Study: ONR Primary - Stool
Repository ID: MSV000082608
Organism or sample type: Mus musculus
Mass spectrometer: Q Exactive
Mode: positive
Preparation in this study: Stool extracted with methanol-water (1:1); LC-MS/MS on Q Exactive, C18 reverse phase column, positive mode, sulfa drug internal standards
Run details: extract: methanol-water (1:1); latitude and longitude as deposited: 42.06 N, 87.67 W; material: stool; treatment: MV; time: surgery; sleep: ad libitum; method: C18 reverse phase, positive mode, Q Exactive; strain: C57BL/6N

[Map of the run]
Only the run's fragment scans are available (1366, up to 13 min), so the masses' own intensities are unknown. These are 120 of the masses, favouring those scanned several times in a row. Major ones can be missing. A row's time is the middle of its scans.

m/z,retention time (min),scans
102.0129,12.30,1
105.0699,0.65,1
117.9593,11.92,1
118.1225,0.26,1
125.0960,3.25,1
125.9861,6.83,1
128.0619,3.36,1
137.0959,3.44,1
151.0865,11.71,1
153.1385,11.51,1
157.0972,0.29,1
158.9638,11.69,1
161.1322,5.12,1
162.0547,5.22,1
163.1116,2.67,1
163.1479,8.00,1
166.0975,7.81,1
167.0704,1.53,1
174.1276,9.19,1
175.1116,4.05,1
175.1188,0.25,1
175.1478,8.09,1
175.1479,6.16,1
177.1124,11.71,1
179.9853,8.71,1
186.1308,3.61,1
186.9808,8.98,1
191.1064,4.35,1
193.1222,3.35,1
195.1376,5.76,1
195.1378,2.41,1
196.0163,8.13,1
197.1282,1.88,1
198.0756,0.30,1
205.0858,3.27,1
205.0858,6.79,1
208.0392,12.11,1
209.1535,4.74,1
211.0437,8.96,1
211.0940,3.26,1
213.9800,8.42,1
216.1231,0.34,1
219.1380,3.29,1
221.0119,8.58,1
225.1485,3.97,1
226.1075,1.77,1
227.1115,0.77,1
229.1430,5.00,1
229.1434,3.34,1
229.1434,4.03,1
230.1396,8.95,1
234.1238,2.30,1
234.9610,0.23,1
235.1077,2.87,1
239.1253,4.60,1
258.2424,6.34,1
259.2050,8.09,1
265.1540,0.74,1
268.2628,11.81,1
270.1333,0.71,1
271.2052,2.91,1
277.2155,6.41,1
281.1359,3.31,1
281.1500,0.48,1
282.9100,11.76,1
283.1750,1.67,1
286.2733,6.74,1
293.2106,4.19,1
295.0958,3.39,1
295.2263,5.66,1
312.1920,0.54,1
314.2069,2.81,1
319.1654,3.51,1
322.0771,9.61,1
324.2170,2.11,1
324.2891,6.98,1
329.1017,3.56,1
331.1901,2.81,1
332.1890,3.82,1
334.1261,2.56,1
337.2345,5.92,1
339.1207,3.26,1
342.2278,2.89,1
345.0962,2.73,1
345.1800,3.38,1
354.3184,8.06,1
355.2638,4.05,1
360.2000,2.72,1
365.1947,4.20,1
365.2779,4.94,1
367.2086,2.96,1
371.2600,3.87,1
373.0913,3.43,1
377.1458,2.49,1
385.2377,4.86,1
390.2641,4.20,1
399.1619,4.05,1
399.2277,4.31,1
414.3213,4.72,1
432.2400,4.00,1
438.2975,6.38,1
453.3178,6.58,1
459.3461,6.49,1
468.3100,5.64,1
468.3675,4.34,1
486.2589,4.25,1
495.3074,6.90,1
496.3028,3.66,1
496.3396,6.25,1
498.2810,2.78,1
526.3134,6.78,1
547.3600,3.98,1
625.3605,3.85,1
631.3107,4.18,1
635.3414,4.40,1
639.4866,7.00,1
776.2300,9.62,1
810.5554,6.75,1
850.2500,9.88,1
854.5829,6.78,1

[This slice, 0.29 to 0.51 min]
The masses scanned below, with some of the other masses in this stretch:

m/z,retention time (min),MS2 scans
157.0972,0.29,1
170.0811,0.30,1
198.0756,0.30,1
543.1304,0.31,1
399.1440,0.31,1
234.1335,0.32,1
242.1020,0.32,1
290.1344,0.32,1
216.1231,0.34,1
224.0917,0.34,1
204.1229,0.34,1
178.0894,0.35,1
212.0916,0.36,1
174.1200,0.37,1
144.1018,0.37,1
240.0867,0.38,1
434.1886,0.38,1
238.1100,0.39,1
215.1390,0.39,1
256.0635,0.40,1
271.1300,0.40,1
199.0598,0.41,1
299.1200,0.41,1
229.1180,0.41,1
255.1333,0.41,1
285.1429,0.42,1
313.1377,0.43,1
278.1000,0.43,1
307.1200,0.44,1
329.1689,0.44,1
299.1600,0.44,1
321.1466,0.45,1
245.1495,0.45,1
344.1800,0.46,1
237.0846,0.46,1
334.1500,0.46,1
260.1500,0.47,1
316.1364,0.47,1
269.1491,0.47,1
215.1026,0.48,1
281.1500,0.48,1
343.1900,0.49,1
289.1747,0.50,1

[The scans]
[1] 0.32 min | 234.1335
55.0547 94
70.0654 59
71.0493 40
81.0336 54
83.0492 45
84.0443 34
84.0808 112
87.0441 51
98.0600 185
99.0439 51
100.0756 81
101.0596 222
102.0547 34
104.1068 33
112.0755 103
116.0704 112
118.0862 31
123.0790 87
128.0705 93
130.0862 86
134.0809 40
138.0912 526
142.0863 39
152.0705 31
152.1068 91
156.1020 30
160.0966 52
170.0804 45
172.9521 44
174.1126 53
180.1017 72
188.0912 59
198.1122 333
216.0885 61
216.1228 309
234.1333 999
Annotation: Ion C10H20NO5+, likely [M+H]+ of C10H19NO5; structure open. Estimated probability 0.97.
Annotated peaks:
- m/z 234.1333 C10H20NO5+ precursor
- m/z 216.1228 C10H18NO4+ loss of H2O
- m/z 198.1122 C10H16NO3+ loss of 2 H2O
- m/z 188.0912 C8H14NO4+ loss of C2H6O
- m/z 180.1017 C10H14NO2+ loss of 3 H2O
- m/z 174.1126 C8H16NO3+ loss of C2H4O2
- m/z 170.0804 C8H12NO3+
- m/z 160.0966 C7H14NO3+ loss of C3H6O2
- m/z 156.1020 C8H14NO2+ loss of C2H6O3
- m/z 152.1068 C9H14NO+
- m/z 152.0705 C8H10NO2+
- m/z 142.0863 C7H12NO2+ loss of C3H8O3
- m/z 138.0912 C8H12NO+
- m/z 134.0809 C5H12NO3+ loss of C5H8O2
- m/z 130.0862 C6H12NO2+ loss of C4H8O3
- m/z 128.0705 C6H10NO2+ loss of C4H10O3
- m/z 118.0862 C5H12NO2+ loss of C5H8O3
- m/z 116.0704 C5H10NO2+ loss of C5H10O3
- m/z 112.0755 C6H10NO+ loss of C4H10O4
- m/z 104.1068 C5H14NO+ loss of C5H6O4
- m/z 102.0547 C4H8NO2+ loss of C6H12O3
- m/z 101.0596 C5H9O2+ loss of C5H11NO3
- m/z 100.0756 C5H10NO+ loss of C5H10O4
- m/z 99.0439 C5H7O2+ loss of C5H13NO3
- m/z 98.0600 C5H8NO+ loss of C5H12O4
- m/z 87.0441 C4H7O2+ loss of C6H13NO3
- m/z 84.0808 C5H10N+ loss of C5H10O5
- m/z 84.0443 C4H6NO+ loss of C6H14O4
- m/z 83.0492 C5H7O+ loss of C5H13NO4
- m/z 81.0336 C5H5O+
- m/z 71.0493 C4H7O+ loss of C6H13NO4
- m/z 70.0654 C4H8N+ loss of C6H12O5
- m/z 55.0547 C4H7+ loss of C6H13NO5

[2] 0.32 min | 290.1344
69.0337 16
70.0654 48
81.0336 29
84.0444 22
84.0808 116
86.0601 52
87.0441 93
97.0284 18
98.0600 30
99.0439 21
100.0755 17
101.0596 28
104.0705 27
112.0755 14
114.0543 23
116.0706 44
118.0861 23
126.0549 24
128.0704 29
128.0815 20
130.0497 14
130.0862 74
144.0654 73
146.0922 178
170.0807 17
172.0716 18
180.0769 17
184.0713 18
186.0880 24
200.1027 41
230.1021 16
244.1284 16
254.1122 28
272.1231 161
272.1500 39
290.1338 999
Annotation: Composition C11H20N3O6+; not identified further. Estimated probability 0.93.
Annotated peaks:
- m/z 290.1338 C11H20N3O6+ precursor
- m/z 272.1231 C11H18N3O5+ loss of H2O
- m/z 254.1122 C11H16N3O4+ loss of 2 H2O
- m/z 244.1284 C10H18N3O4+ loss of CH2O2
- m/z 230.1021 C10H16NO5+ loss of CH4N2O
- m/z 200.1027 C8H14N3O3+ loss of C3H6O3
- m/z 186.0880 C7H12N3O3+ loss of C4H8O3
- m/z 184.0713 C7H10N3O3+ loss of C4H10O3
- m/z 180.0769 C8H10N3O2+
- m/z 172.0716 C6H10N3O3+ loss of C5H10O3
- m/z 170.0807 C8H12NO3+ loss of C3H8N2O3
- m/z 146.0922 C5H12N3O2+ loss of C6H8O4
- m/z 144.0654 C6H10NO3+ loss of C5H10N2O3
- m/z 130.0862 C6H12NO2+ loss of C5H8N2O4
- m/z 130.0497 C5H8NO3+ loss of C6H12N2O3
- m/z 128.0815 C5H10N3O+ loss of C6H10O5
- m/z 128.0704 C6H10NO2+ loss of C5H10N2O4
- m/z 126.0549 C6H8NO2+ loss of C5H12N2O4
- m/z 118.0861 C5H12NO2+ loss of C6H8N2O4
- m/z 116.0706 C5H10NO2+ loss of C6H10N2O4
- m/z 114.0543 C5H8NO2+ loss of C6H12N2O4
- m/z 112.0755 C6H10NO+ loss of C5H10N2O5
- m/z 104.0705 C4H10NO2+ loss of C7H10N2O4
- m/z 101.0596 C5H9O2+ loss of C6H11N3O4
- m/z 100.0755 C5H10NO+ loss of C6H10N2O5
- m/z 99.0439 C5H7O2+ loss of C6H13N3O4
- m/z 98.0600 C5H8NO+ loss of C6H12N2O5
- m/z 97.0284 C5H5O2+ loss of C6H15N3O4
- m/z 87.0441 C4H7O2+
- m/z 86.0601 C4H8NO+
- m/z 84.0808 C5H10N+
- m/z 84.0444 C4H6NO+
- m/z 81.0336 C5H5O+
- m/z 70.0654 C4H8N+
- m/z 69.0337 C4H5O+

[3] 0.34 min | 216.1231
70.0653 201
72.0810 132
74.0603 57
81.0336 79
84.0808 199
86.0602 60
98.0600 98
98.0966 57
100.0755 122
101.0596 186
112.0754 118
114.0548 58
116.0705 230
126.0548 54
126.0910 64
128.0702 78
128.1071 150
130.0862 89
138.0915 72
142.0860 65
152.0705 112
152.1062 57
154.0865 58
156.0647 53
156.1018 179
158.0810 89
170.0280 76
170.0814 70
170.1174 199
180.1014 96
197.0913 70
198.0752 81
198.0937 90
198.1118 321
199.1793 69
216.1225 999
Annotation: Comes out with scan 1, and together they fit one molecule, C10H19NO5, as [M+H]+ there and [M+H-H2O]+ here. That would make the ion C10H18NO4+.
Annotated peaks:
- m/z 216.1225 C10H18NO4+ precursor
- m/z 198.1118 C10H16NO3+ loss of H2O
- m/z 180.1014 C10H14NO2+ loss of 2 H2O
- m/z 170.1174 C9H16NO2+ loss of CH2O2
- m/z 170.0814 C8H12NO3+ loss of C2H6O
- m/z 158.0810 C7H12NO3+ loss of C3H6O
- m/z 156.1018 C8H14NO2+ loss of C2H4O2
- m/z 156.0647 C7H10NO3+ loss of C3H8O
- m/z 154.0865 C8H12NO2+ loss of C2H6O2
- m/z 152.1062 C9H14NO+ loss of CH2O2 + H2O
- m/z 152.0705 C8H10NO2+
- m/z 142.0860 C7H12NO2+ loss of C3H6O2
- m/z 138.0915 C8H12NO+ loss of C2H6O3
- m/z 130.0862 C6H12NO2+ loss of C4H6O2
- m/z 128.1071 C7H14NO+ loss of C3H4O3
- m/z 128.0702 C6H10NO2+ loss of C4H8O2
- m/z 126.0910 C7H12NO+ loss of C3H6O3
- m/z 126.0548 C6H8NO2+ loss of C4H10O2
- m/z 116.0705 C5H10NO2+ loss of C5H8O2
- m/z 114.0548 C5H8NO2+ loss of C5H10O2
- m/z 112.0754 C6H10NO+ loss of C4H8O3
- m/z 101.0596 C5H9O2+ loss of C5H9NO2
- m/z 100.0755 C5H10NO+ loss of C5H8O3
- m/z 98.0966 C6H12N+ loss of C4H6O4
- m/z 98.0600 C5H8NO+ loss of C5H10O3
- m/z 86.0602 C4H8NO+ loss of C6H10O3
- m/z 84.0808 C5H10N+ loss of C5H8O4
- m/z 81.0336 C5H5O+ loss of C5H13NO3
- m/z 74.0603 C3H8NO+ loss of C7H10O3
- m/z 72.0810 C4H10N+ loss of C6H8O4
- m/z 70.0653 C4H8N+ loss of C6H10O4

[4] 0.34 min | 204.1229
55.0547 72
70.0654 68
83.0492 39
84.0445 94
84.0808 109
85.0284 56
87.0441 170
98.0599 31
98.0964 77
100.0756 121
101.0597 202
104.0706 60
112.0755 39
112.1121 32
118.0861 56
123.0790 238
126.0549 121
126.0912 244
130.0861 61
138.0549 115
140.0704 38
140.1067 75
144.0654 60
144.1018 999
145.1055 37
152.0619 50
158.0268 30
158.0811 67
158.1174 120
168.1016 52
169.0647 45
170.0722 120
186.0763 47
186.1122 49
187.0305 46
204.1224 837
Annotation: Composition C9H18NO4+; not identified further. Estimated probability 1.00.
Annotated peaks:
- m/z 204.1224 C9H18NO4+ precursor
- m/z 186.1122 C9H16NO3+ loss of H2O
- m/z 168.1016 C9H14NO2+ loss of 2 H2O
- m/z 158.1174 C8H16NO2+ loss of CH2O2
- m/z 158.0811 C7H12NO3+ loss of C2H6O
- m/z 144.1018 C7H14NO2+ loss of C2H4O2
- m/z 144.0654 C6H10NO3+ loss of C3H8O
- m/z 140.1067 C8H14NO+ loss of CH2O2 + H2O
- m/z 138.0549 C7H8NO2+
- m/z 130.0861 C6H12NO2+ loss of C3H6O2
- m/z 126.0912 C7H12NO+ loss of C2H6O3
- m/z 126.0549 C6H8NO2+
- m/z 118.0861 C5H12NO2+ loss of C4H6O2
- m/z 104.0706 C4H10NO2+ loss of C5H8O2
- m/z 101.0597 C5H9O2+ loss of C4H9NO2
- m/z 100.0756 C5H10NO+ loss of C4H8O3
- m/z 98.0964 C6H12N+ loss of C3H6O4
- m/z 87.0441 C4H7O2+ loss of C5H11NO2
- m/z 85.0284 C4H5O2+ loss of C5H13NO2
- m/z 84.0808 C5H10N+ loss of C4H8O4
- m/z 84.0445 C4H6NO+ loss of C5H12O3
- m/z 70.0654 C4H8N+ loss of C5H10O4
- m/z 55.0547 C4H7+ loss of C5H11NO4

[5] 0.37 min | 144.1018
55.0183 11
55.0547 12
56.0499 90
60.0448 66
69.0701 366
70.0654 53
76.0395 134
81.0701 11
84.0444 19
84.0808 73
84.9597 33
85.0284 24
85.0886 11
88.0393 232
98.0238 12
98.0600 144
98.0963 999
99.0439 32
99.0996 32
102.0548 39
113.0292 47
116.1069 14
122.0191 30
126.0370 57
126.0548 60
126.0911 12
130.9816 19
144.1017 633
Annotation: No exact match. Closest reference: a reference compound, CCC=CCCCNCC(=O)O ([M+H]+ 172.1332), shifted by -28.0313 (-C2H4). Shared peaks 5, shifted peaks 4. Formula C7H13NO2, [M+H]+. The formula is firmer than the structure.
Annotated peaks:
- m/z 144.1017 C7H14NO2+ precursor
- m/z 98.0963 C6H12N+ loss of CH2O2
- m/z 88.0393 C3H6NO2+ loss of C4H8
- m/z 84.0808 C5H10N+ loss of C2H4O2
- m/z 81.0701 C6H9+ loss of CH5NO2
- m/z 76.0395 C2H6NO2+ loss of C5H8
- m/z 70.0654 C4H8N+ loss of C3H6O2
- m/z 69.0701 C5H9+ loss of C2H5NO2
- m/z 60.0448 C2H6NO+ loss of C5H8O
- m/z 56.0499 C3H6N+ loss of C4H8O2
- m/z 55.0547 C4H7+ loss of C3H7NO2

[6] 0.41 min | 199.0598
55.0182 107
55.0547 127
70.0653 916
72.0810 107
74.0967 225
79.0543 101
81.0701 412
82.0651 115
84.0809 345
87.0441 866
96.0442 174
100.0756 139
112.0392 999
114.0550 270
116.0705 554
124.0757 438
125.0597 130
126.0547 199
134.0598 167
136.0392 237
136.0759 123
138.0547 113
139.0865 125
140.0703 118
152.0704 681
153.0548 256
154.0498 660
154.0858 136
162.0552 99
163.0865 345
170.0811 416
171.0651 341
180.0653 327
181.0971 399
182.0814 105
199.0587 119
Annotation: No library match. Formula: undetermined. Neutral losses: CO to 171.0651, CH2O2 to 153.0548, C2H2O3 to 125.0597. Fragments with one fitting formula: 154.0498 C7H8NO3+, 153.0548 C8H9O3+, 138.0547 C7H8NO2+, 136.0759 C8H10NO+, 126.0547 C6H8NO2+, 125.0597 C7H9O2+, 96.0442 C5H6NO+, 87.0441 C4H7O2+, 81.0701 C6H9+, 79.0543 C6H7+, 55.0547 C4H7+, 55.0182 C3H3O+.

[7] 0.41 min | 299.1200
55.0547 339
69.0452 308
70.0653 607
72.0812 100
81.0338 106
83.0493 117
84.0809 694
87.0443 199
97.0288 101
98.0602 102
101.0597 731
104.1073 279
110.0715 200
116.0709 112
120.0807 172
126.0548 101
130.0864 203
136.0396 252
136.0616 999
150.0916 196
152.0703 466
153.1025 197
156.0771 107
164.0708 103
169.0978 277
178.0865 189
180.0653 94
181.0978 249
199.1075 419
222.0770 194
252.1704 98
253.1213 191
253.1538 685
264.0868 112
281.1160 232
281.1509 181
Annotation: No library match. Formula: undetermined. Fragments with one fitting formula: 153.1025 C8H13N2O+, 136.0616 C5H6N5+, 130.0864 C6H12NO2+, 126.0548 C6H8NO2+, 120.0807 C8H10N+, 116.0709 C5H10NO2+, 104.1073 C5H14NO+, 101.0597 C5H9O2+, 98.0602 C5H8NO+, 97.0288 C5H5O2+, 87.0443 C4H7O2+, 84.0809 C5H10N+, 83.0493 C5H7O+, 81.0338 C5H5O+, 72.0812 C4H10N+, 70.0653 C4H8N+, 69.0452 C3H5N2+, 55.0547 C4H7+.

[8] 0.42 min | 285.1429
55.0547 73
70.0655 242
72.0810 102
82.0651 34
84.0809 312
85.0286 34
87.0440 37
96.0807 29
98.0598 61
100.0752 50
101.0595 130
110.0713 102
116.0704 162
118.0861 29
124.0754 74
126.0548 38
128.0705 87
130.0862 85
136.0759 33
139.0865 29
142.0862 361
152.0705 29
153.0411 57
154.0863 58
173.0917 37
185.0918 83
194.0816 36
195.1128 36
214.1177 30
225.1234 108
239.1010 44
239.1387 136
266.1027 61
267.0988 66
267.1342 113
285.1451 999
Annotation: Best ion formula, uncertain: C13H21N2O5+. Estimated probability 0.52.
Annotated peaks:
- m/z 285.1451 C13H21N2O5+ precursor
- m/z 267.1342 C13H19N2O4+ loss of H2O
- m/z 239.1387 C12H19N2O3+ loss of CH2O2
- m/z 225.1234 C11H17N2O3+ loss of C2H4O2
- m/z 195.1128 C10H15N2O2+ loss of C3H6O3
- m/z 194.0816 C10H12NO3+ loss of C3H9NO2
- m/z 185.0918 C8H13N2O3+ loss of C5H8O2
- m/z 173.0917 C7H13N2O3+ loss of C6H8O2
- m/z 154.0863 C8H12NO2+ loss of C5H9NO3
- m/z 153.0411 C7H7NO3+•
- m/z 152.0705 C8H10NO2+ loss of C5H11NO3
- m/z 142.0862 C7H12NO2+ loss of C6H9NO3
- m/z 139.0865 C7H11N2O+ loss of C6H10O4
- m/z 136.0759 C8H10NO+ loss of C5H11NO4
- m/z 130.0862 C6H12NO2+ loss of C7H9NO3
- m/z 128.0705 C6H10NO2+ loss of C7H11NO3
- m/z 126.0548 C6H8NO2+ loss of C7H13NO3
- m/z 124.0754 C7H10NO+ loss of C6H11NO4
- m/z 118.0861 C5H12NO2+ loss of C8H9NO3
- m/z 116.0704 C5H10NO2+ loss of C8H11NO3
- m/z 101.0595 C5H9O2+ loss of C8H12N2O3
- m/z 100.0752 C5H10NO+ loss of C8H11NO4
- m/z 98.0598 C5H8NO+ loss of C8H13NO4
- m/z 96.0807 C6H10N+ loss of C7H11NO5
- m/z 87.0440 C4H7O2+ loss of C9H14N2O3
- m/z 85.0286 C4H5O2+
- m/z 84.0809 C5H10N+
- m/z 82.0651 C5H8N+
- m/z 72.0810 C4H10N+
- m/z 70.0655 C4H8N+
- m/z 55.0547 C4H7+

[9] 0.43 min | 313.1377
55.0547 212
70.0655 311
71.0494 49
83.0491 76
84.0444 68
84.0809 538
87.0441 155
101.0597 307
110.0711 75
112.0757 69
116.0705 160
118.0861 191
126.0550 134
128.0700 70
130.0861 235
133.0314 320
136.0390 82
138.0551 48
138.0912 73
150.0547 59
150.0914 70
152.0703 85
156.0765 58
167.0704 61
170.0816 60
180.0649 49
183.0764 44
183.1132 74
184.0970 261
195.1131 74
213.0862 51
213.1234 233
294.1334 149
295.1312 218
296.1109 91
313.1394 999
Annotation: Best ion formula, uncertain: C14H21N2O6+. Estimated probability 0.68.
Annotated peaks:
- m/z 313.1394 C14H21N2O6+ precursor
- m/z 213.1234 C10H17N2O3+ loss of C4H4O3
- m/z 213.0862 C9H13N2O4+ loss of C5H8O2
- m/z 195.1131 C10H15N2O2+ loss of C4H6O4
- m/z 184.0970 C9H14NO3+ loss of C5H7NO3
- m/z 183.1132 C9H15N2O2+ loss of C5H6O4
- m/z 183.0764 C8H11N2O3+ loss of C6H10O3
- m/z 180.0649 C9H10NO3+ loss of C5H11NO3
- m/z 170.0816 C8H12NO3+ loss of C6H9NO3
- m/z 167.0704 C9H11O3+ loss of C5H10N2O3
- m/z 152.0703 C8H10NO2+ loss of C6H11NO4
- m/z 150.0914 C9H12NO+ loss of C5H9NO5
- m/z 150.0547 C8H8NO2+ loss of C6H13NO4
- m/z 138.0912 C8H12NO+ loss of C6H9NO5
- m/z 138.0551 C7H8NO2+ loss of C7H13NO4
- m/z 136.0390 C7H6NO2+ loss of C7H15NO4
- m/z 130.0861 C6H12NO2+ loss of C8H9NO4
- m/z 128.0700 C6H10NO2+ loss of C8H11NO4
- m/z 126.0550 C6H8NO2+ loss of C8H13NO4
- m/z 118.0861 C5H12NO2+ loss of C9H9NO4
- m/z 116.0705 C5H10NO2+ loss of C9H11NO4
- m/z 112.0757 C6H10NO+
- m/z 101.0597 C5H9O2+
- m/z 87.0441 C4H7O2+
- m/z 84.0809 C5H10N+
- m/z 84.0444 C4H6NO+
- m/z 83.0491 C5H7O+
- m/z 71.0494 C4H7O+
- m/z 70.0655 C4H8N+
- m/z 55.0547 C4H7+
Structure candidates for C14H20N2O6 [M+H]+, most likely first:
- O=C(O)CCC(=O)N1CCCC1C(=O)N1CCCC1C(=O)O (in silico), p=0.12
- not listed, p=0.88

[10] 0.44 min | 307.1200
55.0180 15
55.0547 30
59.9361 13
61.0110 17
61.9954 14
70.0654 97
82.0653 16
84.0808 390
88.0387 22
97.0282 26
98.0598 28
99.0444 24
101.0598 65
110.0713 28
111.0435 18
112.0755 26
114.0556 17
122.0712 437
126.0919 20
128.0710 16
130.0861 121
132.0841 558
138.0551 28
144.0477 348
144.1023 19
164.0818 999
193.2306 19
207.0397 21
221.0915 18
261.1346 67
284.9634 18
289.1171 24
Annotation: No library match. Formula: undetermined. Fragments with one fitting formula: 122.0712 C6H8N3+, 101.0598 C5H9O2+, 84.0808 C5H10N+, 70.0654 C4H8N+.

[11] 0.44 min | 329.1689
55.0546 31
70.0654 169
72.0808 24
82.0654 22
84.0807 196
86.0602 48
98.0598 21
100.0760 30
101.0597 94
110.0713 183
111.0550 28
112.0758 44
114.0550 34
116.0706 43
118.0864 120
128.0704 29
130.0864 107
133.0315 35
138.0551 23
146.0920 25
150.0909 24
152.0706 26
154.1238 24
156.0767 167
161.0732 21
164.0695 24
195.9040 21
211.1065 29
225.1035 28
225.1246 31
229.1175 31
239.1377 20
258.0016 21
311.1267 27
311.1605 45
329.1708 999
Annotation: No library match. Formula: undetermined. Fragments with one fitting formula: 156.0767 C6H10N3O2+, 152.0706 C8H10NO2+, 146.0920 C5H12N3O2+, 138.0551 C7H8NO2+, 130.0864 C6H12NO2+, 128.0704 C6H10NO2+, 118.0864 C5H12NO2+, 116.0706 C5H10NO2+, 114.0550 C5H8NO2+, 112.0758 C6H10NO+, 111.0550 C5H7N2O+, 110.0713 C5H8N3+, 101.0597 C5H9O2+, 100.0760 C5H10NO+, 98.0598 C5H8NO+, 86.0602 C4H8NO+, 84.0807 C5H10N+, 82.0654 C5H8N+, 72.0808 C4H10N+, 70.0654 C4H8N+, 55.0546 C4H7+.

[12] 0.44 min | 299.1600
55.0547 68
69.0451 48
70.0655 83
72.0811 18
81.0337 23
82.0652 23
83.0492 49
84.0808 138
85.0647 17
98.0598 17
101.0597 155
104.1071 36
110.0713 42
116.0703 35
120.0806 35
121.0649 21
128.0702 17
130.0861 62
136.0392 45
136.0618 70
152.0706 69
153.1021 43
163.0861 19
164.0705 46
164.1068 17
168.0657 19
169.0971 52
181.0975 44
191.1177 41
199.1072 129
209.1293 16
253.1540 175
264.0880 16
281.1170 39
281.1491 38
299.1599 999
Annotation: Best ion formula, uncertain: C14H23N2O5+. Estimated probability 0.84.
Annotated peaks:
- m/z 299.1599 C14H23N2O5+ precursor
- m/z 281.1491 C14H21N2O4+ loss of H2O
- m/z 253.1540 C13H21N2O3+ loss of CH2O2
- m/z 209.1293 C11H17N2O2+ loss of C3H6O3
- m/z 199.1072 C9H15N2O3+ loss of C5H8O2
- m/z 191.1177 C11H15N2O+ loss of C3H8O4
- m/z 181.0975 C9H13N2O2+ loss of C5H10O3
- m/z 169.0971 C8H13N2O2+ loss of C6H10O3
- m/z 168.0657 C8H10NO3+ loss of C6H13NO2
- m/z 164.1068 C10H14NO+ loss of C4H9NO4
- m/z 164.0705 C9H10NO2+ loss of C5H13NO3
- m/z 163.0861 C9H11N2O+ loss of C5H12O4
- m/z 153.1021 C8H13N2O+ loss of C6H10O4
- m/z 152.0706 C8H10NO2+ loss of C6H13NO3
- m/z 136.0392 C7H6NO2+ loss of C7H17NO3
- m/z 130.0861 C6H12NO2+ loss of C8H11NO3
- m/z 128.0702 C6H10NO2+ loss of C8H13NO3
- m/z 121.0649 C8H9O+ loss of C6H14N2O4
- m/z 120.0806 C8H10N+ loss of C6H13NO5
- m/z 116.0703 C5H10NO2+ loss of C9H13NO3
- m/z 104.1071 C5H14NO+ loss of C9H9NO4
- m/z 101.0597 C5H9O2+ loss of C9H14N2O3
- m/z 98.0598 C5H8NO+
- m/z 85.0647 C5H9O+
- m/z 84.0808 C5H10N+
- m/z 83.0492 C5H7O+
- m/z 82.0652 C5H8N+
- m/z 81.0337 C5H5O+
- m/z 72.0811 C4H10N+
- m/z 70.0655 C4H8N+
- m/z 69.0451 C3H5N2+
- m/z 55.0547 C4H7+

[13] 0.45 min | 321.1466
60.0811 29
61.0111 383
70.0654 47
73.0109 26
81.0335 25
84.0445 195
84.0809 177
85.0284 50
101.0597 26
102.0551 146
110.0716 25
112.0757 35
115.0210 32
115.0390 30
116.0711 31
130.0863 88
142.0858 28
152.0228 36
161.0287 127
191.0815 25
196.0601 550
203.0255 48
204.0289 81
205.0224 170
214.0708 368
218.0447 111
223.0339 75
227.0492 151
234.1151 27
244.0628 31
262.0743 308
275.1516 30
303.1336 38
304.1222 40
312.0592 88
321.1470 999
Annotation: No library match. Formula candidates: C13H25N2O5S+, score 0.49. Neutral losses: C3H9N to 262.0743. Fragments with one fitting formula: 130.0863 C6H12NO2+, 116.0711 C5H10NO2+, 115.0390 C5H7O3+, 112.0757 C6H10NO+, 102.0551 C4H8NO2+, 85.0284 C4H5O2+, 84.0809 C5H10N+, 84.0445 C4H6NO+, 70.0654 C4H8N+, 60.0811 C3H10N+.

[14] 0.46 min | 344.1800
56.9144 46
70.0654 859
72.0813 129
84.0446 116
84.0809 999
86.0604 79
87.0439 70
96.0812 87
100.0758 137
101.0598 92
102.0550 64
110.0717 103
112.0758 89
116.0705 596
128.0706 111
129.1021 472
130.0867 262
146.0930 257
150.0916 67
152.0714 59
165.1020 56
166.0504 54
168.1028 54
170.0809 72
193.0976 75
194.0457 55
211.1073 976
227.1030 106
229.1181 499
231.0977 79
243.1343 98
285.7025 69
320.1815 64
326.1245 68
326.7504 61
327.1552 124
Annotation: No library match. Formula candidates: C15H26N3O6+, score 0.62. The first would be C15H25N3O6 as [M+H]+. If C15H26N3O6+: assigned ions: 327.1552 C15H23N2O6+, 243.1343 C11H19N2O4+, 231.0977 C9H15N2O5+, 229.1181 C10H17N2O4+, 227.1030 C10H15N2O4+, 211.1073 C10H15N2O3+, 193.0976 C10H13N2O2+, 170.0809 C8H12NO3+, 166.0504 C8H8NO3+, 165.1020 C9H13N2O+, 152.0714 C8H10NO2+, 150.0916 C9H12NO+, 146.0930 C5H12N3O2+, 130.0867 C6H12NO2+, 129.1021 C6H13N2O+, 128.0706 C6H10NO2+, 116.0705 C5H10NO2+, 112.0758 C6H10NO+, 110.0717 C5H8N3+, 102.0550 C4H8NO2+, 101.0598 C5H9O2+, 100.0758 C5H10NO+, 96.0812 C6H10N+, 87.0439 C4H7O2+, 86.0604 C4H8NO+, 84.0809 C5H10N+, 84.0446 C4H6NO+, 72.0813 C4H10N+, 70.0654 C4H8N+.

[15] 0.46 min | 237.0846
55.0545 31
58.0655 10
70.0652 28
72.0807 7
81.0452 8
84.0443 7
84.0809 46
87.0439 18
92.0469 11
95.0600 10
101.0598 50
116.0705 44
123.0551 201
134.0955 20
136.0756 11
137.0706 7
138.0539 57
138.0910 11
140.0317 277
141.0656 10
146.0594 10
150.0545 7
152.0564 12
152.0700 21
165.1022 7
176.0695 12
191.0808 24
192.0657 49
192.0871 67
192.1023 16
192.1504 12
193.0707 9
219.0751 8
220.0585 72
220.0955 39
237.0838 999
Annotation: Best ion formula, uncertain: C9H14N2NaO4+. Estimated probability 0.74.
Annotated peaks:
- m/z 237.0838 C9H14N2NaO4+ precursor
- m/z 220.0585 C9H11NNaO4+ loss of NH3
- m/z 152.0700 C8H10NO2+ loss of CH4NNaO2
- m/z 140.0317 C4H7NNaO3+ loss of C5H7NO
- m/z 138.0910 C8H12NO+ loss of CH2NNaO3
- m/z 138.0539 C7H8NO2+ loss of C2H6NNaO2
- m/z 123.0551 C6H7N2O+ loss of C3H7NaO3
- m/z 116.0705 C5H10NO2+ loss of C4H4NNaO2
- m/z 101.0598 C5H9O2+ loss of C4H5N2NaO2
- m/z 92.0469 C4H7NNa+ loss of C5H7NO4
- m/z 87.0439 C4H7O2+ loss of C5H7N2NaO2
- m/z 84.0809 C5H10N+ loss of C4H4NNaO4
- m/z 70.0652 C4H8N+ loss of C5H6NNaO4
- m/z 55.0545 C4H7+ loss of C5H7N2NaO4

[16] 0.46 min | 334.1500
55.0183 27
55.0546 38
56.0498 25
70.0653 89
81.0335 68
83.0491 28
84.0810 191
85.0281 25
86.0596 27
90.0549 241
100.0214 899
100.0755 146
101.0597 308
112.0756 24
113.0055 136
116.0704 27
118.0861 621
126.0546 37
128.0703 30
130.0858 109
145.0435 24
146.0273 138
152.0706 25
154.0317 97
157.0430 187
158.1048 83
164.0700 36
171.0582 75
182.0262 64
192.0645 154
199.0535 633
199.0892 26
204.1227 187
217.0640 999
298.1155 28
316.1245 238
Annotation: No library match. Formula: undetermined. Fragments with one fitting formula: 118.0861 C5H12NO2+, 101.0597 C5H9O2+, 100.0755 C5H10NO+, 90.0549 C3H8NO2+, 84.0810 C5H10N+, 81.0335 C5H5O+, 70.0653 C4H8N+.

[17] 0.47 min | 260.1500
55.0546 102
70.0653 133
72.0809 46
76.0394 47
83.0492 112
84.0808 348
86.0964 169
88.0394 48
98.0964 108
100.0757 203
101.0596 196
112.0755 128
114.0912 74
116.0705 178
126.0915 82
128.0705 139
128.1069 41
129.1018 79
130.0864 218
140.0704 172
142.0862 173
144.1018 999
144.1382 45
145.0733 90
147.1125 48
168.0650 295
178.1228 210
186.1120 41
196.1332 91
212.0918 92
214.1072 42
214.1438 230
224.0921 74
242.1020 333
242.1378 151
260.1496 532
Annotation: Best ion formula, uncertain: C12H22NO5+. Estimated probability 0.80.
Annotated peaks:
- m/z 260.1496 C12H22NO5+ precursor
- m/z 242.1378 C12H20NO4+ loss of H2O
- m/z 214.1438 C11H20NO3+ loss of CH2O2
- m/z 214.1072 C10H16NO4+ loss of C2H6O
- m/z 212.0918 C10H14NO4+
- m/z 196.1332 C11H18NO2+ loss of CH2O2 + H2O
- m/z 186.1120 C9H16NO3+ loss of C3H6O2
- m/z 178.1228 C11H16NO+
- m/z 144.1382 C8H18NO+ loss of C4H4O4
- m/z 144.1018 C7H14NO2+ loss of C5H8O3
- m/z 142.0862 C7H12NO2+ loss of C5H10O3
- m/z 140.0704 C7H10NO2+ loss of C5H12O3
- m/z 130.0864 C6H12NO2+ loss of C6H10O3
- m/z 128.1069 C7H14NO+ loss of C5H8O4
- m/z 128.0705 C6H10NO2+ loss of C6H12O3
- m/z 126.0915 C7H12NO+ loss of C5H10O4
- m/z 116.0705 C5H10NO2+ loss of C7H12O3
- m/z 114.0912 C6H12NO+ loss of C6H10O4
- m/z 112.0755 C6H10NO+ loss of C6H12O4
- m/z 101.0596 C5H9O2+ loss of C7H13NO3
- m/z 100.0757 C5H10NO+ loss of C7H12O4
- m/z 98.0964 C6H12N+ loss of C6H10O5
- m/z 88.0394 C3H6NO2+ loss of C9H16O3
- m/z 86.0964 C5H12N+ loss of C7H10O5
- m/z 84.0808 C5H10N+ loss of C7H12O5
- m/z 83.0492 C5H7O+ loss of C7H15NO4
- m/z 76.0394 C2H6NO2+ loss of C10H16O3
- m/z 72.0809 C4H10N+ loss of C8H12O5
- m/z 70.0653 C4H8N+ loss of C8H14O5
- m/z 55.0546 C4H7+

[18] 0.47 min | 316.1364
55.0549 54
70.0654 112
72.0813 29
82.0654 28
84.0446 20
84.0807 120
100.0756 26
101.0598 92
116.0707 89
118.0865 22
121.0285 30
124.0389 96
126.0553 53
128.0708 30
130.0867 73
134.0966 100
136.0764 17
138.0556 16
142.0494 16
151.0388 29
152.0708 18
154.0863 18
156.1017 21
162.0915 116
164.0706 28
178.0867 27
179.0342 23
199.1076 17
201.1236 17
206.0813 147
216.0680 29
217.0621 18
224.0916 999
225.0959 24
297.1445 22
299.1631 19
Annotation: Best ion formula, uncertain: C12H23NNaO7+. Another ion of the same compound would help confirm this. Estimated probability 0.53.
Annotated peaks:
- m/z 224.0916 C11H14NO4+
- m/z 206.0813 C11H12NO3+
- m/z 162.0915 C10H12NO+
- m/z 134.0966 C9H12N+
- m/z 130.0867 C6H12NO2+ loss of C6H11NaO5
- m/z 126.0553 C6H8NO2+
- m/z 124.0389 C6H6NO2+
- m/z 116.0707 C5H10NO2+
- m/z 101.0598 C5H9O2+
- m/z 84.0807 C5H10N+
- m/z 70.0654 C4H8N+
- m/z 55.0549 C4H7+

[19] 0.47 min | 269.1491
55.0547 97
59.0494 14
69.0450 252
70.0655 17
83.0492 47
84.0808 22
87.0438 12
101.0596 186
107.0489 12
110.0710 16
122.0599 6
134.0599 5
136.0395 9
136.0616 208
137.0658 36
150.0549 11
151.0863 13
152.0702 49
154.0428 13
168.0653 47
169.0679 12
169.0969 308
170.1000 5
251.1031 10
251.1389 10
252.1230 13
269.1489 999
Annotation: Tentatively Cc1ncc(CO)c(CNC(C(=O)O)C(C)C)c1O (C13H20N2O4, [M+H]+). A better scan would help confirm this. Estimated probability 0.51.
Annotated peaks:
- m/z 269.1489 C13H21N2O4+ precursor
- m/z 252.1230 C13H18NO4+ loss of NH3
- m/z 169.0969 C8H13N2O2+ loss of C5H8O2
- m/z 168.0653 C8H10NO3+ loss of C5H11NO
- m/z 152.0702 C8H10NO2+ loss of C5H11NO2
- m/z 151.0863 C8H11N2O+ loss of C5H10O3
- m/z 101.0596 C5H9O2+ loss of C8H12N2O2
- m/z 84.0808 C5H10N+ loss of C8H11NO4
- m/z 83.0492 C5H7O+ loss of C8H14N2O3
- m/z 70.0655 C4H8N+ loss of C9H13NO4
- m/z 69.0450 C3H5N2+
- m/z 59.0494 C3H7O+
- m/z 55.0547 C4H7+
Structure candidates for C13H20N2O4 [M+H]+, most likely first:
- Cc1ncc(CO)c(CNC(C(=O)O)C(C)C)c1O, p=0.51
- not listed, p=0.49

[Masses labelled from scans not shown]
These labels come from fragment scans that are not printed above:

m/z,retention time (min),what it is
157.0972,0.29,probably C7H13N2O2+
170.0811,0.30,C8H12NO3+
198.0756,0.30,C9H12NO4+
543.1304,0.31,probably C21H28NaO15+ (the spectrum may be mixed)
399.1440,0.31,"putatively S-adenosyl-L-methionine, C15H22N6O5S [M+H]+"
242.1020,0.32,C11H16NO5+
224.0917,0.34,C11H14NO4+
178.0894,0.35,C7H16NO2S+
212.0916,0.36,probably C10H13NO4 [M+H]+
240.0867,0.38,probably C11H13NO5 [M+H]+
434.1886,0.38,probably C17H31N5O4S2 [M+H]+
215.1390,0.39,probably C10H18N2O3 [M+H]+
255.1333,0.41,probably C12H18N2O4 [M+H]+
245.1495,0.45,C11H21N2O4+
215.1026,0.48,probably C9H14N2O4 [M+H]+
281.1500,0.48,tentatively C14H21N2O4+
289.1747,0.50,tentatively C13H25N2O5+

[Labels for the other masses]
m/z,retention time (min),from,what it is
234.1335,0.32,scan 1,probably C10H19NO5 [M+H]+
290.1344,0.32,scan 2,C11H20N3O6+
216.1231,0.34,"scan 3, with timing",probably [M+H-H2O]+ of the molecule that gives 234.1335 (C10H19NO5)
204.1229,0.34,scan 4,C9H18NO4+
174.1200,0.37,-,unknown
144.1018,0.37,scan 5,probably C7H13NO2 [M+H]+
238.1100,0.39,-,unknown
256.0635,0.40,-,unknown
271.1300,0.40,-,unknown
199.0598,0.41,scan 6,unknown
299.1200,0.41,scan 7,unknown
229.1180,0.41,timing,probably [M+NH4]+ of the molecule that gives 212.0916 (C10H13NO4)
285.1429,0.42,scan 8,tentatively C13H21N2O5+
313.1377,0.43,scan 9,tentatively C14H21N2O6+
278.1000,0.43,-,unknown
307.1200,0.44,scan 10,unknown
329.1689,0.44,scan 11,unknown
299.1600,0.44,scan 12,tentatively C14H23N2O5+
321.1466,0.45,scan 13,unknown
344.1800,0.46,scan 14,unknown
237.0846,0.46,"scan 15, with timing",probably [M+Na]+ of the molecule that gives 215.1026 (C9H14N2O4)
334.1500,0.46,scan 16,unknown
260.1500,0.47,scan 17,tentatively C12H22NO5+
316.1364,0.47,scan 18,tentatively C12H23NNaO7+
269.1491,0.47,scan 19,"tentatively Cc1ncc(CO)c(CNC(C(=O)O)C(C)C)c1O, C13H20N2O4 [M+H]+"
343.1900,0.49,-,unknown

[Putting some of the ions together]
- At 0.32 min, 2 masses probably come from one molecule, C10H19NO5: 234.1335 [M+H]+ and 216.1231 [M+H-H2O]+.
- At 0.36 min, 2 masses probably come from one molecule, C10H13NO4: 212.0916 [M+H]+ and 229.1180 [M+NH4]+.
- At 0.48 min, 2 masses probably come from one molecule, C9H14N2O4: 215.1026 [M+H]+ and 237.0846 [M+Na]+.